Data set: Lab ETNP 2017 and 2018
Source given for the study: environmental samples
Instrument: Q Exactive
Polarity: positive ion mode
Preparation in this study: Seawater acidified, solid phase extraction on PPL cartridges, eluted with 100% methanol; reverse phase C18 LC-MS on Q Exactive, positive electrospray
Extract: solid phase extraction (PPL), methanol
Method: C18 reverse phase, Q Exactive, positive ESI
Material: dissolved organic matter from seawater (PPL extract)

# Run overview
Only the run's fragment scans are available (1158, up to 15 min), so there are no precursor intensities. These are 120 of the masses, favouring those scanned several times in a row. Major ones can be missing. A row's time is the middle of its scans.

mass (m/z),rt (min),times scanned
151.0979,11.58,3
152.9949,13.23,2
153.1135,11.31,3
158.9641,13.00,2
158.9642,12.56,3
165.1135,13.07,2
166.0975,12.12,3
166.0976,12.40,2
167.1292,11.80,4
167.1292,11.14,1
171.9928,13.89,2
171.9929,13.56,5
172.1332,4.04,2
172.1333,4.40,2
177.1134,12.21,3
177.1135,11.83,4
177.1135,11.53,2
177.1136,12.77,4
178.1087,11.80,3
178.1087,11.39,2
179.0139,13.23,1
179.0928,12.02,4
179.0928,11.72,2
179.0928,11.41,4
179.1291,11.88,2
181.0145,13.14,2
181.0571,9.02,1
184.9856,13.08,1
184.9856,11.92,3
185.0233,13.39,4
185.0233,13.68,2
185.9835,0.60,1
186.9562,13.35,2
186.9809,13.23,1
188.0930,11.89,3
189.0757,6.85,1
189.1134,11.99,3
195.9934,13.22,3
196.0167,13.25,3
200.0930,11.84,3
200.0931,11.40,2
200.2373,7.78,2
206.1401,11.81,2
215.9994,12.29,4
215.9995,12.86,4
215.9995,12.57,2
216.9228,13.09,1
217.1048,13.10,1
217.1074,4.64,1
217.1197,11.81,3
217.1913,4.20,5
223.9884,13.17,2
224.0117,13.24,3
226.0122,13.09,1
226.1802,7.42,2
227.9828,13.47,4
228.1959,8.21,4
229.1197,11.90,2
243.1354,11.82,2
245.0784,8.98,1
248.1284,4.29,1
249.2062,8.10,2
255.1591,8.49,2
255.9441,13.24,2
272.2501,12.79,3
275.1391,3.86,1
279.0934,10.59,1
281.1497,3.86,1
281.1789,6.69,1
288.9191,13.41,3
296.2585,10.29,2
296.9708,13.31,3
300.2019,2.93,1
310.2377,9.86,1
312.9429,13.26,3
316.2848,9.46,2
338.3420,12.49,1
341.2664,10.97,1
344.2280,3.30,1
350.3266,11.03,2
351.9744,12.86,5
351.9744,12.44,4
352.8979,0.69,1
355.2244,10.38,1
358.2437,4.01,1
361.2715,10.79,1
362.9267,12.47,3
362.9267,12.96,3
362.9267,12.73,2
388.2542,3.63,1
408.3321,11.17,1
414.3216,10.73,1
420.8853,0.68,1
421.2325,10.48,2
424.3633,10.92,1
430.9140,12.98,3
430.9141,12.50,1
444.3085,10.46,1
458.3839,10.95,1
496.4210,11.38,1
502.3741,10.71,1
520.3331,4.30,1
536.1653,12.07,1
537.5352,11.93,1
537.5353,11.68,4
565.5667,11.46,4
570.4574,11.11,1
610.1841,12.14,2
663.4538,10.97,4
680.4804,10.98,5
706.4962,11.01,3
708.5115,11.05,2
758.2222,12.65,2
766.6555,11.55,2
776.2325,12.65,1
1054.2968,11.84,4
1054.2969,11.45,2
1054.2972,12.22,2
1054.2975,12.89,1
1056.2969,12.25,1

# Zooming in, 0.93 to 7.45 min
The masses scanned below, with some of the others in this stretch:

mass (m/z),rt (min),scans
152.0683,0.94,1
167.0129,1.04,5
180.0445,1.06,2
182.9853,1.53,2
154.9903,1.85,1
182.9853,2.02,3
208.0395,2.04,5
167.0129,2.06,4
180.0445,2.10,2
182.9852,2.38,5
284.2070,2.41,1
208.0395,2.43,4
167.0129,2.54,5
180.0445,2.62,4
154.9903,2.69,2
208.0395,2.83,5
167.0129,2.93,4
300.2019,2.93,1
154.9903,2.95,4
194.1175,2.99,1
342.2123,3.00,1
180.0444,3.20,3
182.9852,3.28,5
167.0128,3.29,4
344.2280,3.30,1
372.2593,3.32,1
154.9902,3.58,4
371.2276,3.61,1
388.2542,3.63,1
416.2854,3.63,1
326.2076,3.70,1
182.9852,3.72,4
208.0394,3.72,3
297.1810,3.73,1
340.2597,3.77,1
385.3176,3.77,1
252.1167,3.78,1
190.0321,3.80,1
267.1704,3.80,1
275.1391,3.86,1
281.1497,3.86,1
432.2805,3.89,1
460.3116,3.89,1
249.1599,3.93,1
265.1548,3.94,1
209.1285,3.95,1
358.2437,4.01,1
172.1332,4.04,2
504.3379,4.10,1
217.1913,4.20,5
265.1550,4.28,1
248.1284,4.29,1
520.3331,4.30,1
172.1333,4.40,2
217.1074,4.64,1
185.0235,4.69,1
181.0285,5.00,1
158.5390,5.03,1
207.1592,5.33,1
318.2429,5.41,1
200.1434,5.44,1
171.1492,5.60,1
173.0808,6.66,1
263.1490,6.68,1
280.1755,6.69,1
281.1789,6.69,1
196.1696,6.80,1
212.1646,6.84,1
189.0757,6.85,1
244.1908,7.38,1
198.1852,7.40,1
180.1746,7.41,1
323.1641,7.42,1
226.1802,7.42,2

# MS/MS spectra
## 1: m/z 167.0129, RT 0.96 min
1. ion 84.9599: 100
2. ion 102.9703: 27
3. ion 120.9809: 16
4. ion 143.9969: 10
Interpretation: Likely inorganic or metal-containing ion.

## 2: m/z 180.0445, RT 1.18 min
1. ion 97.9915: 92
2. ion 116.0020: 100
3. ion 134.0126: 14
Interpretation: Likely calcium adduct ion: CaC6H10N3O+.

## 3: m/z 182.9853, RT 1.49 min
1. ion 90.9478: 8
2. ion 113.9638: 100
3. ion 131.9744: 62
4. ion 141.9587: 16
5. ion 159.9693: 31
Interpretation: Likely inorganic or metal-containing ion.

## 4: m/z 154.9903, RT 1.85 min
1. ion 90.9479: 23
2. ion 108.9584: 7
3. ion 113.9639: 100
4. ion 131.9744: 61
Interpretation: Likely iron adduct ion: FeC4H7N2O+.

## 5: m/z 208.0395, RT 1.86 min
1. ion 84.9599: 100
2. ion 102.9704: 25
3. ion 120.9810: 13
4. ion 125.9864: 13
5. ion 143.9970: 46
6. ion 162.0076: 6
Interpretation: Likely calcium adduct ion: CaC7H10N3O2+.

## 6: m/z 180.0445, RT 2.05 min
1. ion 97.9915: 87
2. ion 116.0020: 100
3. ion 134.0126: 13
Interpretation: Likely calcium adduct ion: CaC6H10N3O+.

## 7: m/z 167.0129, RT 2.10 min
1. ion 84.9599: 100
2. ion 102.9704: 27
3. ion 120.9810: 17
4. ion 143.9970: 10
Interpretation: Likely inorganic or metal-containing ion.

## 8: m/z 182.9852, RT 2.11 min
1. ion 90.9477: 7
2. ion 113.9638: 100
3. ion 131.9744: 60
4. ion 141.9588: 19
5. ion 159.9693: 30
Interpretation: Likely inorganic or metal-containing ion.

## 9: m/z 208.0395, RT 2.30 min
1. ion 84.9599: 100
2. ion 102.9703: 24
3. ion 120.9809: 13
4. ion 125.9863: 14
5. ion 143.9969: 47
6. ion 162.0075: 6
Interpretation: Likely calcium adduct ion: CaC7H10N3O2+.

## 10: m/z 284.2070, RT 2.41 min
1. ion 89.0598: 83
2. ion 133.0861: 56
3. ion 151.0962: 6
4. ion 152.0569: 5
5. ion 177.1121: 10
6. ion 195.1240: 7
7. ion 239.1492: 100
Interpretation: [M+NH4]+ of C12H26O6; best candidate, uncertain: 3,6,9,12,15-Pentaoxaheptadecan-1-ol, CCOCCOCCOCCOCCOCCO. Class: Organooxygen compounds.
Structure candidates for C12H26O6 [M+NH4]+, most likely first: 3,6,9,12,15-Pentaoxaheptadecan-1-ol, CCOCCOCCOCCOCCOCCO, p=0.55; none of these, p=0.45
Peak formulas, by exact mass: 239.1492 C10H23O6+ loss of C2H7N; 151.0962 C6H15O4+ loss of C6H15NO2; 133.0861 C6H13O3+; 89.0598 C4H9O2+

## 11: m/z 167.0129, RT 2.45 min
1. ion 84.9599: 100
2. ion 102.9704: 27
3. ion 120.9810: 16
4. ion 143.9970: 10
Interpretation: Likely inorganic or metal-containing ion.

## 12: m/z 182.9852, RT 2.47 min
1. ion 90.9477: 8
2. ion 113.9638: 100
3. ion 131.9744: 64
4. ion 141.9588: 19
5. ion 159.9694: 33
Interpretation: Likely inorganic or metal-containing ion.

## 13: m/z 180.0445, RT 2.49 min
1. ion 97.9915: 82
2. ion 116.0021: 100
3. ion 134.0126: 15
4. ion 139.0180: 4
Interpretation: Likely calcium adduct ion: CaC6H10N3O+.

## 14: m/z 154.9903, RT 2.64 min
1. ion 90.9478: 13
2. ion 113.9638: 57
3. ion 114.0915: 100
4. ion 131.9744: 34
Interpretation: Likely iron adduct ion: FeC4H7N2O+.

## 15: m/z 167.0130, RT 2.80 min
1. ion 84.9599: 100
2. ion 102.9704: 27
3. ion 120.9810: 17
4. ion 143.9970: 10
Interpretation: Likely inorganic or metal-containing ion.

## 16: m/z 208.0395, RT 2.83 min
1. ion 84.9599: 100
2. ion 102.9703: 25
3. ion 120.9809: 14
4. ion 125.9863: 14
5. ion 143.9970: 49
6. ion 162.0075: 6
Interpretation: Likely calcium adduct ion: CaC7H10N3O2+.

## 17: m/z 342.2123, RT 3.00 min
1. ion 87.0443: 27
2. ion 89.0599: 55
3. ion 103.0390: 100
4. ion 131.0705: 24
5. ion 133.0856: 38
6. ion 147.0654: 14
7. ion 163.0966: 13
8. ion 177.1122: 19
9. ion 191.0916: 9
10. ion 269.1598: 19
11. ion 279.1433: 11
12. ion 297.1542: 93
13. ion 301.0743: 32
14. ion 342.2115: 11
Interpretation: Tentatively CCOC(=O)COCCOCCOCCOCCOCCO or a related isomer (C14H28O8, [M+NH4]+).
Structure candidates for C14H28O8 [M+NH4]+, most likely first: CCOC(=O)COCCOCCOCCOCCOCCO, p=0.42; none of these, p=0.58
Peak formulas, by exact mass: 342.2115 C14H32NO8+ (precursor); 297.1542 C12H25O8+ loss of C2H7N; 279.1433 C12H23O7+; 269.1598 C11H25O7+ loss of C3H7NO; 177.1122 C8H17O4+ loss of C6H15NO4; 163.0966 C7H15O4+ loss of C7H17NO4; 147.0654 C6H11O4+; 133.0856 C6H13O3+; 131.0705 C6H11O3+; 103.0390 C4H7O3+; 89.0599 C4H9O2+; 87.0443 C4H7O2+

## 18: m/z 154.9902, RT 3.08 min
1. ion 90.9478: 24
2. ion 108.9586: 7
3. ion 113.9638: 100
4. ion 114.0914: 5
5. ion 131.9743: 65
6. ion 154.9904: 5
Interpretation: Likely iron adduct ion: FeC4H7N2O+.

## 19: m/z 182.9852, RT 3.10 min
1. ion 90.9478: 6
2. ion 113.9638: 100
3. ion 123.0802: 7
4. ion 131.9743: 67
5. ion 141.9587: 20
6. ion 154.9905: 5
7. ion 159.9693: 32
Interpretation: Likely inorganic or metal-containing ion. This scan alone may not settle the call.

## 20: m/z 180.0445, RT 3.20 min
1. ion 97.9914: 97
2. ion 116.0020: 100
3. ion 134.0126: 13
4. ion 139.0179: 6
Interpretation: Likely calcium adduct ion: CaC6H10N3O+.

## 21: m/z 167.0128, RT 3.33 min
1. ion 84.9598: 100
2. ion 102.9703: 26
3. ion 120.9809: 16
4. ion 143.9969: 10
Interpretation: Likely inorganic or metal-containing ion.

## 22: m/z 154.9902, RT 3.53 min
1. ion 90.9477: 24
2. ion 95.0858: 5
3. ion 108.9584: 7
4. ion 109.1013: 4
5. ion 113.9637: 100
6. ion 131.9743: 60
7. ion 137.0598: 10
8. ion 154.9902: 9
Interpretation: Likely iron adduct ion: FeC4H7N2O+.

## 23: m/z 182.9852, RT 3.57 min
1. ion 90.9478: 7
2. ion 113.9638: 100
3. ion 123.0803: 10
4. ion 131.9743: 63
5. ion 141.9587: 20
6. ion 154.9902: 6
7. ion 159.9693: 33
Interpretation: Likely inorganic or metal-containing ion. This scan alone may not settle the call.

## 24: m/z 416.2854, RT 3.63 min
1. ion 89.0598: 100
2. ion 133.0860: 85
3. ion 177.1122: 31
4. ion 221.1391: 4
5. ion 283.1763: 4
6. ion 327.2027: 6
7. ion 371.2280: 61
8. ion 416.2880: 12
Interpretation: Ion C18H42NO9+, likely [M+NH4]+ of C18H38O9; structure open. Class: Organooxygen compounds.
Structure candidates for C18H38O9 [M+NH4]+, most likely first: 3,6,9,12,15,18,21,24-octaoxahexacosan-1-ol, CCOCCOCCOCCOCCOCCOCCOCCOCCO, p=0.41; none of these, p=0.59
Peak formulas, by exact mass: 416.2880 C18H42NO9+ (precursor); 371.2280 C16H35O9+ loss of C2H7N; 327.2027 C14H31O8+ loss of C4H11NO; 283.1763 C12H27O7+ loss of C6H15NO2; 221.1391 C10H21O5+; 177.1122 C8H17O4+; 133.0860 C6H13O3+; 89.0598 C4H9O2+

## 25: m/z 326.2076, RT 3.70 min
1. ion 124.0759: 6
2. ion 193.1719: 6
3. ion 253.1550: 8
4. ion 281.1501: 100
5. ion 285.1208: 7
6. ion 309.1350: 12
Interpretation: Tentative composition C16H28N3O4+.
Peak formulas, by exact mass: 281.1501 C14H21N2O4+ loss of C2H7N; 253.1550 C13H21N2O3+ loss of C3H7NO; 124.0759 C7H10NO+

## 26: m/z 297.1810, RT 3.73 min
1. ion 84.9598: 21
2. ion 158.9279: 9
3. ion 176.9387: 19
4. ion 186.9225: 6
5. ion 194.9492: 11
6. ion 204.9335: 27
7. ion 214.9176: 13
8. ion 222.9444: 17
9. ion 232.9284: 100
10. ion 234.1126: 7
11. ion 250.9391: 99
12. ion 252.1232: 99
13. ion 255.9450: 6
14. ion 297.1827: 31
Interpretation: Tentative composition C15H25N2O4+. Another ion of the same compound would help confirm this. Some main peaks are unassigned, so the spectrum may be mixed.

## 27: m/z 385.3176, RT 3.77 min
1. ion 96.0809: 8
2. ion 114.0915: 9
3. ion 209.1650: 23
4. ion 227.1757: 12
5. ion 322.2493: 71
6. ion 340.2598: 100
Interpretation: Neutral losses: C2H7N to 340.2598. Ranked ion formulas (unconfirmed): C20H41N4O3+, score 0.82. Top candidate: [M+H]+ of C20H40N4O3. If C20H41N4O3+: assigned ions: 340.2598 C18H34N3O3+, 322.2493 C18H32N3O2+, 227.1757 C12H23N2O2+, 209.1650 C12H21N2O+, 114.0915 C6H12NO+, 96.0809 C6H10N+.

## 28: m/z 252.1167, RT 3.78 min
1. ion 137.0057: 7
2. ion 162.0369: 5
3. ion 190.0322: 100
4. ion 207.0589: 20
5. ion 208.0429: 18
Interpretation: Neutral losses: C2H7N to 207.0589. Ranked ion formulas (unconfirmed): C12H18N3OS+, score 0.10.

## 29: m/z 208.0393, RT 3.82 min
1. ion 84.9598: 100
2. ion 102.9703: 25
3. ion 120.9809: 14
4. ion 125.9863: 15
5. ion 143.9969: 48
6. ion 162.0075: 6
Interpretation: Likely calcium adduct ion: CaC7H10N3O2+.

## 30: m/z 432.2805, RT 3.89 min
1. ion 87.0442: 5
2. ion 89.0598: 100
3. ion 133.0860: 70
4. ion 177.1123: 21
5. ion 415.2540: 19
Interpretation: [M+NH4]+ of C18H38O10, probably Nonaethylene glycol, OCCOCCOCCOCCOCCOCCOCCOCCOCCO. Class: Organooxygen compounds.
Structure candidates for C18H38O10 [M+NH4]+, most likely first: Nonaethylene glycol, OCCOCCOCCOCCOCCOCCOCCOCCOCCO, p=0.88; none of these, p=0.12
Peak formulas, by exact mass: 415.2540 C18H39O10+ loss of NH3; 177.1123 C8H17O4+; 133.0860 C6H13O3+; 89.0598 C4H9O2+; 87.0442 C4H7O2+

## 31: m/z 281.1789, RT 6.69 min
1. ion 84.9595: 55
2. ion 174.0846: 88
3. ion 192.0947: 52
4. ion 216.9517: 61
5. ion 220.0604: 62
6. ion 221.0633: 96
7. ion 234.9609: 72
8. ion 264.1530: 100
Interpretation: The ion is C12H26NO6+. The selected precursor is its M+1 isotope peak.

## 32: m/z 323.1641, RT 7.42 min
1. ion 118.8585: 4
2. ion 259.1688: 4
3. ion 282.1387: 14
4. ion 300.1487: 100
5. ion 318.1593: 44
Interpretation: Tentative composition C21H23O3+. Possibly formed in the source. Some main peaks are unassigned, so the spectrum may be mixed.

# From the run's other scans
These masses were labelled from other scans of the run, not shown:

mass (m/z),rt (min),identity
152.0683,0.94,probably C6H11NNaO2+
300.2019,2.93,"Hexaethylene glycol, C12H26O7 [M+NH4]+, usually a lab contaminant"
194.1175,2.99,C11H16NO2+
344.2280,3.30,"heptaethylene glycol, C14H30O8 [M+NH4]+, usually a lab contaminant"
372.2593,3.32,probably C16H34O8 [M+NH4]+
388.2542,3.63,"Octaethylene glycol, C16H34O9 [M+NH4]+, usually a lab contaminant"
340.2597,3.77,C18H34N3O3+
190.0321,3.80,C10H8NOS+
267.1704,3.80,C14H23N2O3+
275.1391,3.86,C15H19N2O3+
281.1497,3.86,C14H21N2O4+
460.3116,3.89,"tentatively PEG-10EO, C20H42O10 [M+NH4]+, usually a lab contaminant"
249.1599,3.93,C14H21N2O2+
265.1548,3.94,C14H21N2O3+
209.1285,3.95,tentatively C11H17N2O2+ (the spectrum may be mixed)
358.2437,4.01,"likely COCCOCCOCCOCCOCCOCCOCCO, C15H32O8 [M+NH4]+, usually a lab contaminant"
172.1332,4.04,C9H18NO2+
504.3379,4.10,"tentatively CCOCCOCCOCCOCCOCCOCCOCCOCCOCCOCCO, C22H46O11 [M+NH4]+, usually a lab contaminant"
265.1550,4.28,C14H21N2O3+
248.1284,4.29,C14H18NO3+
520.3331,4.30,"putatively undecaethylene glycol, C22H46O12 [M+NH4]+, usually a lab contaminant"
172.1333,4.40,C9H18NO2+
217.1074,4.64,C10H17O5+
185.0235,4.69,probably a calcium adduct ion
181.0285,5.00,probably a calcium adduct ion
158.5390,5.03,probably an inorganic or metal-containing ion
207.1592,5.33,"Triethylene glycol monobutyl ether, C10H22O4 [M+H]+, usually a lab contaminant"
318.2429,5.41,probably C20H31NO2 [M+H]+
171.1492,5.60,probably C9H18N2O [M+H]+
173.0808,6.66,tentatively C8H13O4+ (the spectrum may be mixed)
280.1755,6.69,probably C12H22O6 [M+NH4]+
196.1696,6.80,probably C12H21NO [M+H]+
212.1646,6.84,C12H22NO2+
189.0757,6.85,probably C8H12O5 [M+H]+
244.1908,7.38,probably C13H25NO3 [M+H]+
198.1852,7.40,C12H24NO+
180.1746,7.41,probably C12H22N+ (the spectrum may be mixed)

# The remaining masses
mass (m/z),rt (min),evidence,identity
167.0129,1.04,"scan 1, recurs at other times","probably an inorganic or metal-containing ion (perhaps background, or a peak's tail)"
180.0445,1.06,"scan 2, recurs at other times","probably a calcium adduct ion (perhaps background, or a peak's tail)"
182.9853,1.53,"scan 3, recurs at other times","probably an inorganic or metal-containing ion (perhaps background, or a peak's tail)"
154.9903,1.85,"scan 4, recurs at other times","probably an iron adduct ion (perhaps background, or a peak's tail)"
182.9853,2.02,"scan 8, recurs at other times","probably an inorganic or metal-containing ion (perhaps background, or a peak's tail)"
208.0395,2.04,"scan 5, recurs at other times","probably a calcium adduct ion (perhaps background, or a peak's tail)"
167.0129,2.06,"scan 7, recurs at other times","probably an inorganic or metal-containing ion (perhaps background, or a peak's tail)"
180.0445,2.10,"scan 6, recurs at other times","probably a calcium adduct ion (perhaps background, or a peak's tail)"
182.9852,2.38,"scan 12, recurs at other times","probably an inorganic or metal-containing ion (perhaps background, or a peak's tail)"
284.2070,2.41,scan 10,"tentatively 3,6,9,12,15-Pentaoxaheptadecan-1-ol, C12H26O6 [M+NH4]+, usually a lab contaminant"
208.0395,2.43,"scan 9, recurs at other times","probably a calcium adduct ion (perhaps background, or a peak's tail)"
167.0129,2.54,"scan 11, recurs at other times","probably an inorganic or metal-containing ion (perhaps background, or a peak's tail)"
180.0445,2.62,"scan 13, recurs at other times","probably a calcium adduct ion (perhaps background, or a peak's tail)"
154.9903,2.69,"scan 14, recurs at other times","probably an iron adduct ion (perhaps background, or a peak's tail)"
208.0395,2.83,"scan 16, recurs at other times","probably a calcium adduct ion (perhaps background, or a peak's tail)"
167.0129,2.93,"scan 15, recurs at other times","probably an inorganic or metal-containing ion (perhaps background, or a peak's tail)"
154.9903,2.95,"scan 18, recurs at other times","probably an iron adduct ion (perhaps background, or a peak's tail)"
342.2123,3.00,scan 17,"tentatively CCOC(=O)COCCOCCOCCOCCOCCO or an isomer, C14H28O8 [M+NH4]+, usually a lab contaminant"
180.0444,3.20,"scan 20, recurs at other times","probably a calcium adduct ion (perhaps background, or a peak's tail)"
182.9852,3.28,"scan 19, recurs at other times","probably an inorganic or metal-containing ion (perhaps background, or a peak's tail)"
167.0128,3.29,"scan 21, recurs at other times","probably an inorganic or metal-containing ion (perhaps background, or a peak's tail)"
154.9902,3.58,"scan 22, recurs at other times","probably an iron adduct ion (perhaps background, or a peak's tail)"
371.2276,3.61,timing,"probably [M+H]+ of the molecule that gives 388.2542 (Octaethylene glycol), usually a lab contaminant"
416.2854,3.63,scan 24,probably C18H38O9 [M+NH4]+
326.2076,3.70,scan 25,tentatively C16H28N3O4+
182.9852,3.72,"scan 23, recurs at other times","probably an inorganic or metal-containing ion (perhaps background, or a peak's tail)"
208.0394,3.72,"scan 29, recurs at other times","probably a calcium adduct ion (perhaps background, or a peak's tail)"
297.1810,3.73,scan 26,tentatively C15H25N2O4+ (the spectrum may be mixed)
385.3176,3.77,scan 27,no label
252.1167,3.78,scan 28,no label
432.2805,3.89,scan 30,"likely Nonaethylene glycol, C18H38O10 [M+NH4]+, usually a lab contaminant"
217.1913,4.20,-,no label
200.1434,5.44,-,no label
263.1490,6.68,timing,probably [M+H]+ of the molecule that gives 280.1755 (C12H22O6)
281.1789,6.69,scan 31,perhaps an isotope peak of C12H26NO6+
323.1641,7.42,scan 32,tentatively C21H23O3+ (the spectrum may be mixed)
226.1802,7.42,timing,probably [M+H-H2O]+ of the molecule that gives 244.1908 (C13H25NO3)

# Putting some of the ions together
- At 3.63 min, 2 masses probably come from one molecule, Octaethylene glycol (C16H34O9), usually a lab contaminant: 388.2542 [M+NH4]+ and 371.2276 [M+H]+.
- At 6.69 min, 2 masses probably come from one molecule, C12H22O6: 280.1755 [M+NH4]+ and 263.1490 [M+H]+.
- At 7.38 min, 2 masses probably come from one molecule, C13H25NO3: 244.1908 [M+H]+ and 226.1802 [M+H-H2O]+.